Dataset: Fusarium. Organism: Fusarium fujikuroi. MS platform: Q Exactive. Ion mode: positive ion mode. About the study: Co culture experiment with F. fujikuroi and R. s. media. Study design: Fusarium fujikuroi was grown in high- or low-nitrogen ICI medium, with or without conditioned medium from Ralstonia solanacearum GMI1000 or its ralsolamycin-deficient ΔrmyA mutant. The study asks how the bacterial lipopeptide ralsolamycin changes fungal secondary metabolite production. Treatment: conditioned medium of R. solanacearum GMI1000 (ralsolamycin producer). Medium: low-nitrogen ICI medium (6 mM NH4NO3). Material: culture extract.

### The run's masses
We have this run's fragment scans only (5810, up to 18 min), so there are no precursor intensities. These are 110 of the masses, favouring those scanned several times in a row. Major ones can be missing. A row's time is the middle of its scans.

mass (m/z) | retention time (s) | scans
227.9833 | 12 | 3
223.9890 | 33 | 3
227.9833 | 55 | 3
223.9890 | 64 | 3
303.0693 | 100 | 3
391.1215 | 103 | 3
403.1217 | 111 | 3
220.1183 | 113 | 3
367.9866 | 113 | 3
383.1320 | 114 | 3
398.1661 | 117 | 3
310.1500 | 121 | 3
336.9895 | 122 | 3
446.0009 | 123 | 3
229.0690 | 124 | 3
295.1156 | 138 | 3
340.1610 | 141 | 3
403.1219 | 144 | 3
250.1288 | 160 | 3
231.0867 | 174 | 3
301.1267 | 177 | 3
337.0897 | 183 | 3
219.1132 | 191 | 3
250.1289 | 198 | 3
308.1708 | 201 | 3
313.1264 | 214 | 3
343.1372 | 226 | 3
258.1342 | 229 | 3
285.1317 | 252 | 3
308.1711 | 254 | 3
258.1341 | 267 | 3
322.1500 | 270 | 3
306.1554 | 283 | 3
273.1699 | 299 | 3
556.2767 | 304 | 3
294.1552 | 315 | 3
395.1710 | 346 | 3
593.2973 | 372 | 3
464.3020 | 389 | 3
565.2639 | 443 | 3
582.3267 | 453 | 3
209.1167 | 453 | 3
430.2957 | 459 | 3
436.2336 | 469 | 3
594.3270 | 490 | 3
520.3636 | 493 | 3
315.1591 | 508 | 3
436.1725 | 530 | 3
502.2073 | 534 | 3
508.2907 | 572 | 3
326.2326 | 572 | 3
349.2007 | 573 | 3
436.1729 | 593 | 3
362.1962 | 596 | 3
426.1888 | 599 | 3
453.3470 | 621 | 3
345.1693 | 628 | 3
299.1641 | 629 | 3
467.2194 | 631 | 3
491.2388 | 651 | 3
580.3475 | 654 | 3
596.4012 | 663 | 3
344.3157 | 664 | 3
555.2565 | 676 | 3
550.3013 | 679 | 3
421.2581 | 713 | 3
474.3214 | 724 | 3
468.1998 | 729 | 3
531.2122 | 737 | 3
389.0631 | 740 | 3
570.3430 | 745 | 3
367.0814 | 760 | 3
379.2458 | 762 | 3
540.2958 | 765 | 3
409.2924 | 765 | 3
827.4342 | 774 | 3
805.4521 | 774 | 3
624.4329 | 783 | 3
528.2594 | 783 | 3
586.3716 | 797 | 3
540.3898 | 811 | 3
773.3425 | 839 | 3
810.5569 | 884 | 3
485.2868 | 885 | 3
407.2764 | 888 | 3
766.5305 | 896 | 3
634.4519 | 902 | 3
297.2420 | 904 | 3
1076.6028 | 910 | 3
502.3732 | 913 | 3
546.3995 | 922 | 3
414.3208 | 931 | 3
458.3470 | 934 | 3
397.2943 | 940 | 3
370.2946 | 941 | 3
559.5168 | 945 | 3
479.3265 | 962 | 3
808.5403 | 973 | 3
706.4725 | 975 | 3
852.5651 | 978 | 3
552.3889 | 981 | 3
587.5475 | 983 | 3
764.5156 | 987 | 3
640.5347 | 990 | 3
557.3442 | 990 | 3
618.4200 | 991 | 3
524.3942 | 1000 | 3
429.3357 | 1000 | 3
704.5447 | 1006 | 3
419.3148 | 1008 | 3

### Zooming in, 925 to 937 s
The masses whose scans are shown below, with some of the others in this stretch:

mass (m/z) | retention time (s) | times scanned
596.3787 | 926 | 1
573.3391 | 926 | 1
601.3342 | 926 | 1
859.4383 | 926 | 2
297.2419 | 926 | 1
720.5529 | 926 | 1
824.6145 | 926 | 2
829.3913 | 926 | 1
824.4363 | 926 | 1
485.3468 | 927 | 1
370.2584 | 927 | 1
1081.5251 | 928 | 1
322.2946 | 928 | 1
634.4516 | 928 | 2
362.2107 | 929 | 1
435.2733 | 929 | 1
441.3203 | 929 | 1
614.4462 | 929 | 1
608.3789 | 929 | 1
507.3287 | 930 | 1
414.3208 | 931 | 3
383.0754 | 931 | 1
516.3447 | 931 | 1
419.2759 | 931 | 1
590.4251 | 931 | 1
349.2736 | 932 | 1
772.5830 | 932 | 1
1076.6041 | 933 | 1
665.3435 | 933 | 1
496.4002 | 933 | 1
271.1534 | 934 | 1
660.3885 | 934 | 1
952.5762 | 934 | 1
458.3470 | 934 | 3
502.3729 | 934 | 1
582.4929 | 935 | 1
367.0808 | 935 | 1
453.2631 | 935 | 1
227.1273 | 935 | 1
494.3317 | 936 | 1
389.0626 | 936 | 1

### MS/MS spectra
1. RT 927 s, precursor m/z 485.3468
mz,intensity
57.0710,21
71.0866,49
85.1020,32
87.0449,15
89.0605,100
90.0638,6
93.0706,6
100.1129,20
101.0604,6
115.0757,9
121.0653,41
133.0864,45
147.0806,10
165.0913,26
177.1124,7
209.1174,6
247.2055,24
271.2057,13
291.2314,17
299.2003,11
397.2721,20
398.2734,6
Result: Tentatively CCCCCCCCCc1ccc(OCCOCCOCCOCCOCCOCCO)cc1 or a related isomer (C27H48O7, [M+H]+).
Annotated peaks:
  57.0710: C4H9+
  71.0866: C5H11+
  85.1020: C6H13+
  87.0449: C4H7O2+
  93.0706: C7H9+
  101.0604: C5H9O2+
  115.0757: C6H11O2+
  147.0806: C10H11O+
  165.0913: C10H13O2+
  209.1174: C12H17O3+
  247.2055: C17H27O+
  291.2314: C19H31O2+ (C8H18O5 lost)
Candidates for C27H48O7 [M+H]+, with the chance of each:
  CCCCCCCCCc1ccc(OCCOCCOCCOCCOCCOCCO)cc1: 0.37
  CCCCCCCCCc1ccccc1OCCOCCOCCOCCOCCOCCO: 0.05
  CCCCCCC(C)(C)c1ccc(OCCOCCOCCOCCOCCOCCO)cc1: 0.04
  none of these: 0.54

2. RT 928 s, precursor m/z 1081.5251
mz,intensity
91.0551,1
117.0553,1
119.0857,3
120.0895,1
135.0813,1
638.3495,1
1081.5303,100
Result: By mass alone: 119.0857 C9H11+, 117.0553 C5H9O3+, 91.0551 C7H7+. Formula: undetermined. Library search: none.

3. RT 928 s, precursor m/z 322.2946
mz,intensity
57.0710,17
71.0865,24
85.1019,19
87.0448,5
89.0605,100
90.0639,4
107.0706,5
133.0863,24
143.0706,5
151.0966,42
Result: Likely 2-[2-(2-undecoxyethoxy)ethoxy]ethanol, CCCCCCCCCCCOCCOCCOCCO or a close isomer (C17H36O4, [M+NH4]+).
Annotated peaks:
  57.0710: C4H9+
  71.0865: C5H11+
  85.1019: C6H13+
  87.0448: C4H7O2+
  107.0706: C4H11O3+
  151.0966: C6H15O4+ (C11H25N lost)

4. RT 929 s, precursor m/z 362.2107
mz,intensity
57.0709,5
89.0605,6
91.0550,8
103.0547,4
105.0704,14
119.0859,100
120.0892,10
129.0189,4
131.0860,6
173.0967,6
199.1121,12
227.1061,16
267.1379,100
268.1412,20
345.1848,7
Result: C24H28NO2+; most likely C24H24O2 as [M+NH4]+. No structure assigned.
Annotated peaks:
  57.0709: C4H9+
  91.0550: C7H7+
  103.0547: C8H7+
  105.0704: C8H9+
  119.0859: C9H11+
  131.0860: C10H11+
  173.0967: C12H13O+ (C12H15NO lost)
  199.1121: C14H15O+ (C10H13NO lost)
  227.1061: C15H15O2+ (C9H13N lost)
  267.1379: C18H19O2+ (C6H9N lost)
  345.1848: C24H25O2+ (NH3 lost)

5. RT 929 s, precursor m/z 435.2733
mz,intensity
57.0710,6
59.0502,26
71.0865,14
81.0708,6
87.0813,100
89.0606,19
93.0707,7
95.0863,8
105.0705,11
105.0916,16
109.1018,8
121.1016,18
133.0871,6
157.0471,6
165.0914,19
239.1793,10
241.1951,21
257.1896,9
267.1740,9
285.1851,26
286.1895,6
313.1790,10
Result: C25H39O6+; most likely C25H38O6 as [M+H]+. No structure assigned.
Annotated peaks:
  57.0710: C4H9+
  59.0502: C3H7O+
  71.0865: C5H11+
  81.0708: C6H9+
  87.0813: C5H11O+
  93.0707: C7H9+
  95.0863: C7H11+
  105.0705: C8H9+
  105.0916: C5H13O2+
  109.1018: C8H13+
  121.1016: C9H13+
  165.0914: C10H13O2+
  239.1793: C18H23+ (C7H16O6 lost)
  241.1951: C18H25+ (C7H14O6 lost)
  257.1896: C18H25O+ (C7H14O5 lost)
  285.1851: C19H25O2+ (C6H14O4 lost)

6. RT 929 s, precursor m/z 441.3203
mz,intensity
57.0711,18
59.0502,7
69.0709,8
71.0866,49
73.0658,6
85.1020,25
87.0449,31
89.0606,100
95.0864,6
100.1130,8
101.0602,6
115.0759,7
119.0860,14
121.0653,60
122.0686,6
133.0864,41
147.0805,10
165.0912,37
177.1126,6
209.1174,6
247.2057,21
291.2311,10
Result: Tentatively CCCCCCCCCc1ccc(OCCOCCOCCOCCOCCO)cc1 or a related isomer (C25H44O6, [M+H]+). Likely class: Phenol ethers.
Annotated peaks:
  59.0502: C3H7O+
  69.0709: C5H9+
  71.0866: C5H11+
  73.0658: C4H9O+
  85.1020: C6H13+
  87.0449: C4H7O2+
  95.0864: C7H11+
  101.0602: C5H9O2+
  115.0759: C6H11O2+
  119.0860: C9H11+
  147.0805: C10H11O+
  165.0912: C10H13O2+
  209.1174: C12H17O3+
  247.2057: C17H27O+ (C8H18O5 lost)
Candidates for C25H44O6 [M+H]+, with the chance of each:
  CCCCCCCCCc1ccc(OCCOCCOCCOCCOCCO)cc1: 0.41
  none of these: 0.59

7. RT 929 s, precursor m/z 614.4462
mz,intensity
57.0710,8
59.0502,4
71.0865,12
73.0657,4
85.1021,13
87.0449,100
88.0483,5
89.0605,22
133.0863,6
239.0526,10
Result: Tentatively CCCCCCCCCCOCCOCCOCCOCCOCCOCCOCCOCCOCCOC(C)=O or a related isomer (C30H60O11, [M+NH4]+).
Annotated peaks:
  57.0710: C4H9+
  59.0502: C3H7O+
  71.0865: C5H11+
  73.0657: C4H9O+
  85.1021: C6H13+
  87.0449: C4H7O2+
  89.0605: C4H9O2+
  133.0863: C6H13O3+

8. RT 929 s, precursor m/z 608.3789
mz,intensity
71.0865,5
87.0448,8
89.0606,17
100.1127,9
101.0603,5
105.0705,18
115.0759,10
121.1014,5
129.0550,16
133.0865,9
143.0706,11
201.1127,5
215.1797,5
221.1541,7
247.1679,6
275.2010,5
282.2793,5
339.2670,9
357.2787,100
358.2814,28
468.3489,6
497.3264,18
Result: By mass alone: 133.0865 C6H13O3+, 115.0759 C6H11O2+, 105.0705 C8H9+, 101.0603 C5H9O2+, 100.1127 C6H14N+, 89.0606 C4H9O2+, 87.0448 C4H7O2+. Formula: undetermined. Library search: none.

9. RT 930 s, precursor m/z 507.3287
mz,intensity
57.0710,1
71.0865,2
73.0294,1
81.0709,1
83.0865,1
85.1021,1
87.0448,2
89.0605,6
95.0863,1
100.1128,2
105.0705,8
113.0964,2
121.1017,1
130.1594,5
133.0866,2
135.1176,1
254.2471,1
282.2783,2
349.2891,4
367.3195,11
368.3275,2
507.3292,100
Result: Appears at about the same time as scan 1, and together they fit one molecule, C27H48O7, as [M+H]+ there and [M+Na]+ here. Tentatively CCCCCCCCCc1ccc(OCCOCCOCCOCCOCCOCCO)cc1 or a related isomer (C27H48O7, [M+Na]+). Likely class: Phenol ethers. This ion alone may not settle the call.
Annotated peaks:
  57.0710: C4H9+
  71.0865: C5H11+
  73.0294: C3H5O2+
  81.0709: C6H9+
  83.0865: C6H11+
  85.1021: C6H13+
  87.0448: C4H7O2+
  95.0863: C7H11+
  105.0705: C8H9+
  113.0964: C7H13O+
  121.1017: C9H13+
  135.1176: C10H15+
  367.3195: C21H44NaO3+ (C6H4O4 lost)
  507.3292: precursor

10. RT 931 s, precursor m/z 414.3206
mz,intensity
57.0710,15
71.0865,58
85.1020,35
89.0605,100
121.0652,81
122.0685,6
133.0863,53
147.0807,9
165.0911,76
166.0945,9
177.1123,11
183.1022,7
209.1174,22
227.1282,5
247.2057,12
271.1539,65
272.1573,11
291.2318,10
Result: C23H44NO5+; most likely C23H40O5 as [M+NH4]+. No structure assigned.
Annotated peaks:
  57.0710: C4H9+
  71.0865: C5H11+
  85.1020: C6H13+
  147.0807: C10H11O+
  165.0911: C10H13O2+
  183.1022: C10H15O3+
  209.1174: C12H17O3+
  227.1282: C12H19O4+ (C11H25NO lost)
  271.1539: C14H23O5+ (C9H21N lost)

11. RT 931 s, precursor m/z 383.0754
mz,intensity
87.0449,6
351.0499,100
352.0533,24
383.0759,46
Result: Best ion formula, uncertain: C20H15O8+.
Annotated peaks:
  87.0449: C4H7O2+
  351.0499: C19H11O7+ (CH4O lost)
  383.0759: precursor

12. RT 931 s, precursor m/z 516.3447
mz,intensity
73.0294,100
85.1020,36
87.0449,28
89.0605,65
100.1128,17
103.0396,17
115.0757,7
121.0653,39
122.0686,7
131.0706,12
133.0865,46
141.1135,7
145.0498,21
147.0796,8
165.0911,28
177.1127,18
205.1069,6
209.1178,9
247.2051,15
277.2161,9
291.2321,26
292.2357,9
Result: By mass alone: 141.1135 C6H13N4+, 133.0865 C6H13O3+, 103.0396 C4H7O3+, 100.1128 C6H14N+, 89.0605 C4H9O2+, 87.0449 C4H7O2+, 85.1020 C6H13+, 73.0294 C3H5O2+. Formula: undetermined. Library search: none.

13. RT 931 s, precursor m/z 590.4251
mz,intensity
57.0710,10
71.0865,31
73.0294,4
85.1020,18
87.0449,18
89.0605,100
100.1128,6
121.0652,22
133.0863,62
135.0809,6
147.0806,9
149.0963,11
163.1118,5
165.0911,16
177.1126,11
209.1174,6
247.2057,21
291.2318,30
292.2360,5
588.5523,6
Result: Tentatively CCCCCCCCCc1ccc(OCCOCCOCCOCCOCCOCCOCCOCCO)cc1 or a related isomer (C31H56O9, [M+NH4]+). Likely class: Phenol ethers.
Annotated peaks:
  57.0710: C4H9+
  71.0865: C5H11+
  73.0294: C3H5O2+
  85.1020: C6H13+
  87.0449: C4H7O2+
  147.0806: C10H11O+
  149.0963: C10H13O+
  163.1118: C11H15O+
  165.0911: C10H13O2+
  209.1174: C12H17O3+
  247.2057: C17H27O+
  291.2318: C19H31O2+
Candidates for C31H56O9 [M+NH4]+, with the chance of each:
  CCCCCCCCCc1ccc(OCCOCCOCCOCCOCCOCCOCCOCCO)cc1: 0.42
  CCCCCCC(C)(C)c1ccc(OCCOCCOCCOCCOCCOCCOCCOCCO)cc1: 0.07
  CCC(C)CCC(CC)c1ccc(OCCOCCOCCOCCOCCOCCOCCOCCO)cc1: 0.03
  none of these: 0.48

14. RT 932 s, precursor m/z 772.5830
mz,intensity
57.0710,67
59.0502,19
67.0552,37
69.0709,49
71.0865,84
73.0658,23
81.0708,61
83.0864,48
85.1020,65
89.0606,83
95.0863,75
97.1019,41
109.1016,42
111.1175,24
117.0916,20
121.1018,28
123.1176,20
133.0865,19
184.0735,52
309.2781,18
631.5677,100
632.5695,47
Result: Ion formula C43H83NO8P+; adduct and structure open. Likely class: Glycerophospholipids.
Annotated peaks:
  57.0710: C4H9+
  59.0502: C3H7O+
  67.0552: C5H7+
  69.0709: C5H9+
  71.0865: C5H11+
  73.0658: C4H9O+
  81.0708: C6H9+
  83.0864: C6H11+
  85.1020: C6H13+
  95.0863: C7H11+
  97.1019: C7H13+
  109.1016: C8H13+
  111.1175: C8H15+
  117.0916: C6H13O2+
  121.1018: C9H13+
  123.1176: C9H15+
  184.0735: C5H15NO4P+
  309.2781: C20H37O2+
  631.5677: C41H75O4+ (C2H8NO4P lost)

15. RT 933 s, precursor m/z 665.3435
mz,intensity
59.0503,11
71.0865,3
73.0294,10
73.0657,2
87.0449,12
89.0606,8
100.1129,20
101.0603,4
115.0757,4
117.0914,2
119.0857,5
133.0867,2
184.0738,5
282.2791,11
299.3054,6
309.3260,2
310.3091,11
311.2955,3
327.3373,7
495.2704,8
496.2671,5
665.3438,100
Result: By mass alone: 133.0867 C6H13O3+, 119.0857 C9H11+, 101.0603 C5H9O2+, 100.1129 C6H14N+, 89.0606 C4H9O2+, 87.0449 C4H7O2+, 73.0657 C4H9O+, 73.0294 C3H5O2+, 71.0865 C5H11+. Formula: undetermined. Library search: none.

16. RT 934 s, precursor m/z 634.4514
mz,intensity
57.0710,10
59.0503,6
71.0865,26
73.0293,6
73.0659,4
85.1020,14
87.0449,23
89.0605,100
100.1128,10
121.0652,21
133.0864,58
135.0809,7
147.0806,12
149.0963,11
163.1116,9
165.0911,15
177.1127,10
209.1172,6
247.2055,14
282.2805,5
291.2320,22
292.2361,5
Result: Ion formula C33H64NO10+; adduct and structure open.
Annotated peaks:
  57.0710: C4H9+
  59.0503: C3H7O+
  71.0865: C5H11+
  73.0293: C3H5O2+
  73.0659: C4H9O+
  85.1020: C6H13+
  87.0449: C4H7O2+
  89.0605: C4H9O2+
  133.0864: C6H13O3+
  147.0806: C10H11O+
  149.0963: C10H13O+
  163.1116: C11H15O+
  165.0911: C10H13O2+
  177.1127: C8H17O4+
  209.1172: C12H17O3+
  247.2055: C17H27O+
  282.2805: C18H36NO+
  291.2320: C19H31O2+

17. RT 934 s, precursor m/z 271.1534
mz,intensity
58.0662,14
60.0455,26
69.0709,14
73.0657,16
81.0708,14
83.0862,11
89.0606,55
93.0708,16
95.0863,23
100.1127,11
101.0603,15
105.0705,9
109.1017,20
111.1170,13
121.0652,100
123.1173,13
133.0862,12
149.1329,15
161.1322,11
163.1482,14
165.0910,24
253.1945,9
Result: C14H23O5+; most likely C14H22O5 as [M+H]+. No structure assigned.
Annotated peaks:
  69.0709: C5H9+
  73.0657: C4H9O+ (C10H14O4 lost)
  81.0708: C6H9+ (C8H14O5 lost)
  83.0862: C6H11+ (C8H12O5 lost)
  89.0606: C4H9O2+ (C10H14O3 lost)
  93.0708: C7H9+ (C7H14O5 lost)
  95.0863: C7H11+ (C7H12O5 lost)
  101.0603: C5H9O2+ (C9H14O3 lost)
  105.0705: C8H9+ (C6H14O5 lost)
  109.1017: C8H13+ (C6H10O5 lost)
  111.1170: C8H15+ (C6H8O5 lost)
  123.1173: C9H15+ (C5H8O5 lost)
  133.0862: C6H13O3+ (C8H10O2 lost)
  149.1329: C11H17+ (C3H6O5 lost)
  161.1322: C12H17+ (C2H6O5 lost)
  163.1482: C12H19+ (C2H4O5 lost)
  165.0910: C10H13O2+ (C4H10O3 lost)

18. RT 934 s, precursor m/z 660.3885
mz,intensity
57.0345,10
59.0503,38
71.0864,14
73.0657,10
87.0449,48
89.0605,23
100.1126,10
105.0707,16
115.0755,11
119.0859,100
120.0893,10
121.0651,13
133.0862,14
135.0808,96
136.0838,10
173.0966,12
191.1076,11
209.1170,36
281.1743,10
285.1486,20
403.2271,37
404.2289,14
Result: By mass alone: 119.0859 C9H11+, 105.0707 C8H9+, 100.1126 C6H14N+, 89.0605 C4H9O2+, 87.0449 C4H7O2+, 73.0657 C4H9O+, 71.0864 C5H11+, 57.0345 C3H5O+. Formula: undetermined. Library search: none.

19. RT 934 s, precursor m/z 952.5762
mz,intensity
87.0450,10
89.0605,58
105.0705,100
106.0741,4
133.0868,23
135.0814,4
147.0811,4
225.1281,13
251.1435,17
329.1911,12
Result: By mass alone: 133.0868 C6H13O3+, 105.0705 C8H9+, 89.0605 C4H9O2+, 87.0450 C4H7O2+. Formula: undetermined. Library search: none.

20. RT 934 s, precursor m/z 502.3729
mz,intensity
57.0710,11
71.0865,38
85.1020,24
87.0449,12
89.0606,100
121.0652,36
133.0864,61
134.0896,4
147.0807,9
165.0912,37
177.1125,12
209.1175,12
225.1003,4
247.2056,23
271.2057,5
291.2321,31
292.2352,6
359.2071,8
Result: Tentatively CCCCCCCCCc1ccc(OCCOCCOCCOCCOCCOCCO)cc1 or a related isomer (C27H48O7, [M+NH4]+).
Annotated peaks:
  57.0710: C4H9+
  71.0865: C5H11+
  85.1020: C6H13+
  87.0449: C4H7O2+
  147.0807: C10H11O+
  165.0912: C10H13O2+
  209.1175: C12H17O3+
  247.2056: C17H27O+
  271.2057: C19H27O+
  359.2071: C18H31O7+ (C9H21N lost)
Candidates for C27H48O7 [M+NH4]+, with the chance of each:
  CCCCCCCCCc1ccc(OCCOCCOCCOCCOCCOCCO)cc1: 0.40
  CCCCCCC(C)(C)c1ccc(OCCOCCOCCOCCOCCOCCO)cc1: 0.15
  CCCCCCCCCc1ccccc1OCCOCCOCCOCCOCCOCCO: 0.05
  none of these: 0.40

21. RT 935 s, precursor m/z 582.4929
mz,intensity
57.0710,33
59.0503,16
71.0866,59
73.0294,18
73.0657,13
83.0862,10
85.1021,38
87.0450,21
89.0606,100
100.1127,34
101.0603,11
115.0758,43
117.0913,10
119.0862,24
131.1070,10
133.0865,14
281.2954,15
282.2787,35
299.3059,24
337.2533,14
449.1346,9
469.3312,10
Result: Best ion formula, uncertain: C31H68NO8+. Likely class: Organooxygen compounds.
Annotated peaks:
  57.0710: C4H9+
  59.0503: C3H7O+
  71.0866: C5H11+
  73.0294: C3H5O2+
  73.0657: C4H9O+
  83.0862: C6H11+
  85.1021: C6H13+
  87.0450: C4H7O2+
  101.0603: C5H9O2+
  115.0758: C6H11O2+
  117.0913: C6H13O2+
  119.0862: C9H11+
  131.1070: C7H15O2+
  282.2787: C18H36NO+

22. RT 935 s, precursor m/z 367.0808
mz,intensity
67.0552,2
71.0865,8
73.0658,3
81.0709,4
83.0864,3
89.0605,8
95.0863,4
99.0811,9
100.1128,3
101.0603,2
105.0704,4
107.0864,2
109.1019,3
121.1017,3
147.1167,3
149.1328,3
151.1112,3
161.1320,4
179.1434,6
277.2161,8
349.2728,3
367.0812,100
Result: Best ion formula, uncertain: C20H15O7+. A better scan would help confirm this.

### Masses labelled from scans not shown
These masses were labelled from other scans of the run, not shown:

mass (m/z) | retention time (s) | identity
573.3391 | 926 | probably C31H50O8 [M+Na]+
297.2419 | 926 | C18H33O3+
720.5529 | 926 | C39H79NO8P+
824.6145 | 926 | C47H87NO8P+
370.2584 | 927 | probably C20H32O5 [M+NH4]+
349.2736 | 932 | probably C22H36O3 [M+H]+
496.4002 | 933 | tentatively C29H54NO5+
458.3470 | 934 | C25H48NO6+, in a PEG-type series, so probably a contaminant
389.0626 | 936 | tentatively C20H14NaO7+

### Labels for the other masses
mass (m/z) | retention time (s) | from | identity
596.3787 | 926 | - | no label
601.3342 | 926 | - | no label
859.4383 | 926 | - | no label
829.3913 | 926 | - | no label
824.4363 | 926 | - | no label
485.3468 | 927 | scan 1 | tentatively CCCCCCCCCc1ccc(OCCOCCOCCOCCOCCOCCO)cc1 or an isomer, C27H48O7 [M+H]+, usually a lab contaminant
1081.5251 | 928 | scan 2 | no label
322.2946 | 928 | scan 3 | likely 2-[2-(2-undecoxyethoxy)ethoxy]ethanol or an isomer, C17H36O4 [M+NH4]+, usually a lab contaminant
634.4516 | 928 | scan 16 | C33H64NO10+, in a PEG-type series, so probably a contaminant
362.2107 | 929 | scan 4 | probably C24H24O2 [M+NH4]+
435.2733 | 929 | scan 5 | probably C25H38O6 [M+H]+
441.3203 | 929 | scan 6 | tentatively CCCCCCCCCc1ccc(OCCOCCOCCOCCOCCO)cc1 or an isomer, C25H44O6 [M+H]+, usually a lab contaminant
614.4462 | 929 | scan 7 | tentatively CCCCCCCCCCOCCOCCOCCOCCOCCOCCOCCOCCOCCOC(C)=O or an isomer, C30H60O11 [M+NH4]+, usually a lab contaminant
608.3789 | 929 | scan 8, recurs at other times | no label (perhaps background, or a peak's tail)
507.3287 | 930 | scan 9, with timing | probably [M+Na]+ of the molecule that gives 485.3468 (tentatively CCCCCCCCCc1ccc(OCCOCCOCCOCCOCCOCCO)cc1 or an isomer), usually a lab contaminant
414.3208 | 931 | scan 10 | probably C23H40O5 [M+NH4]+, in a PEG-type series, so probably a contaminant
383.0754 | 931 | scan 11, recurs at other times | tentatively C20H15O8+ (perhaps background, or a peak's tail)
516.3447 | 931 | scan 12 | no label
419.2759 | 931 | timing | probably [M+Na]+ of the molecule that gives 414.3208 (C23H40O5), in a PEG-type series, so probably a contaminant
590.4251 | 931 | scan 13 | tentatively CCCCCCCCCc1ccc(OCCOCCOCCOCCOCCOCCOCCOCCO)cc1 or an isomer, C31H56O9 [M+NH4]+, usually a lab contaminant
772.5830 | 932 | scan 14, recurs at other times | C43H83NO8P+ (perhaps background, or a peak's tail)
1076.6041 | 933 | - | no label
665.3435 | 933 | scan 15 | no label
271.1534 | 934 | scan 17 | probably C14H22O5 [M+H]+
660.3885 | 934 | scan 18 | no label
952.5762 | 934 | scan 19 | no label
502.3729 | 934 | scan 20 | tentatively CCCCCCCCCc1ccc(OCCOCCOCCOCCOCCOCCO)cc1 or an isomer, C27H48O7 [M+NH4]+, usually a lab contaminant
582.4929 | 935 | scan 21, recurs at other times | tentatively C31H68NO8+ (perhaps background, or a peak's tail)
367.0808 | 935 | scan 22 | tentatively C20H15O7+
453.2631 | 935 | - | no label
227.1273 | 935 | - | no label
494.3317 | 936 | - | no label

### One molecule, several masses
- At 927 s, 2 masses probably come from one molecule, tentatively CCCCCCCCCc1ccc(OCCOCCOCCOCCOCCOCCO)cc1 or an isomer (C27H48O7), usually a lab contaminant: 485.3468 [M+H]+ and 507.3287 [M+Na]+.
- At 931 s, 2 masses probably come from one molecule, C23H40O5, in a PEG-type series, so probably a contaminant: 414.3208 [M+NH4]+ and 419.2759 [M+Na]+.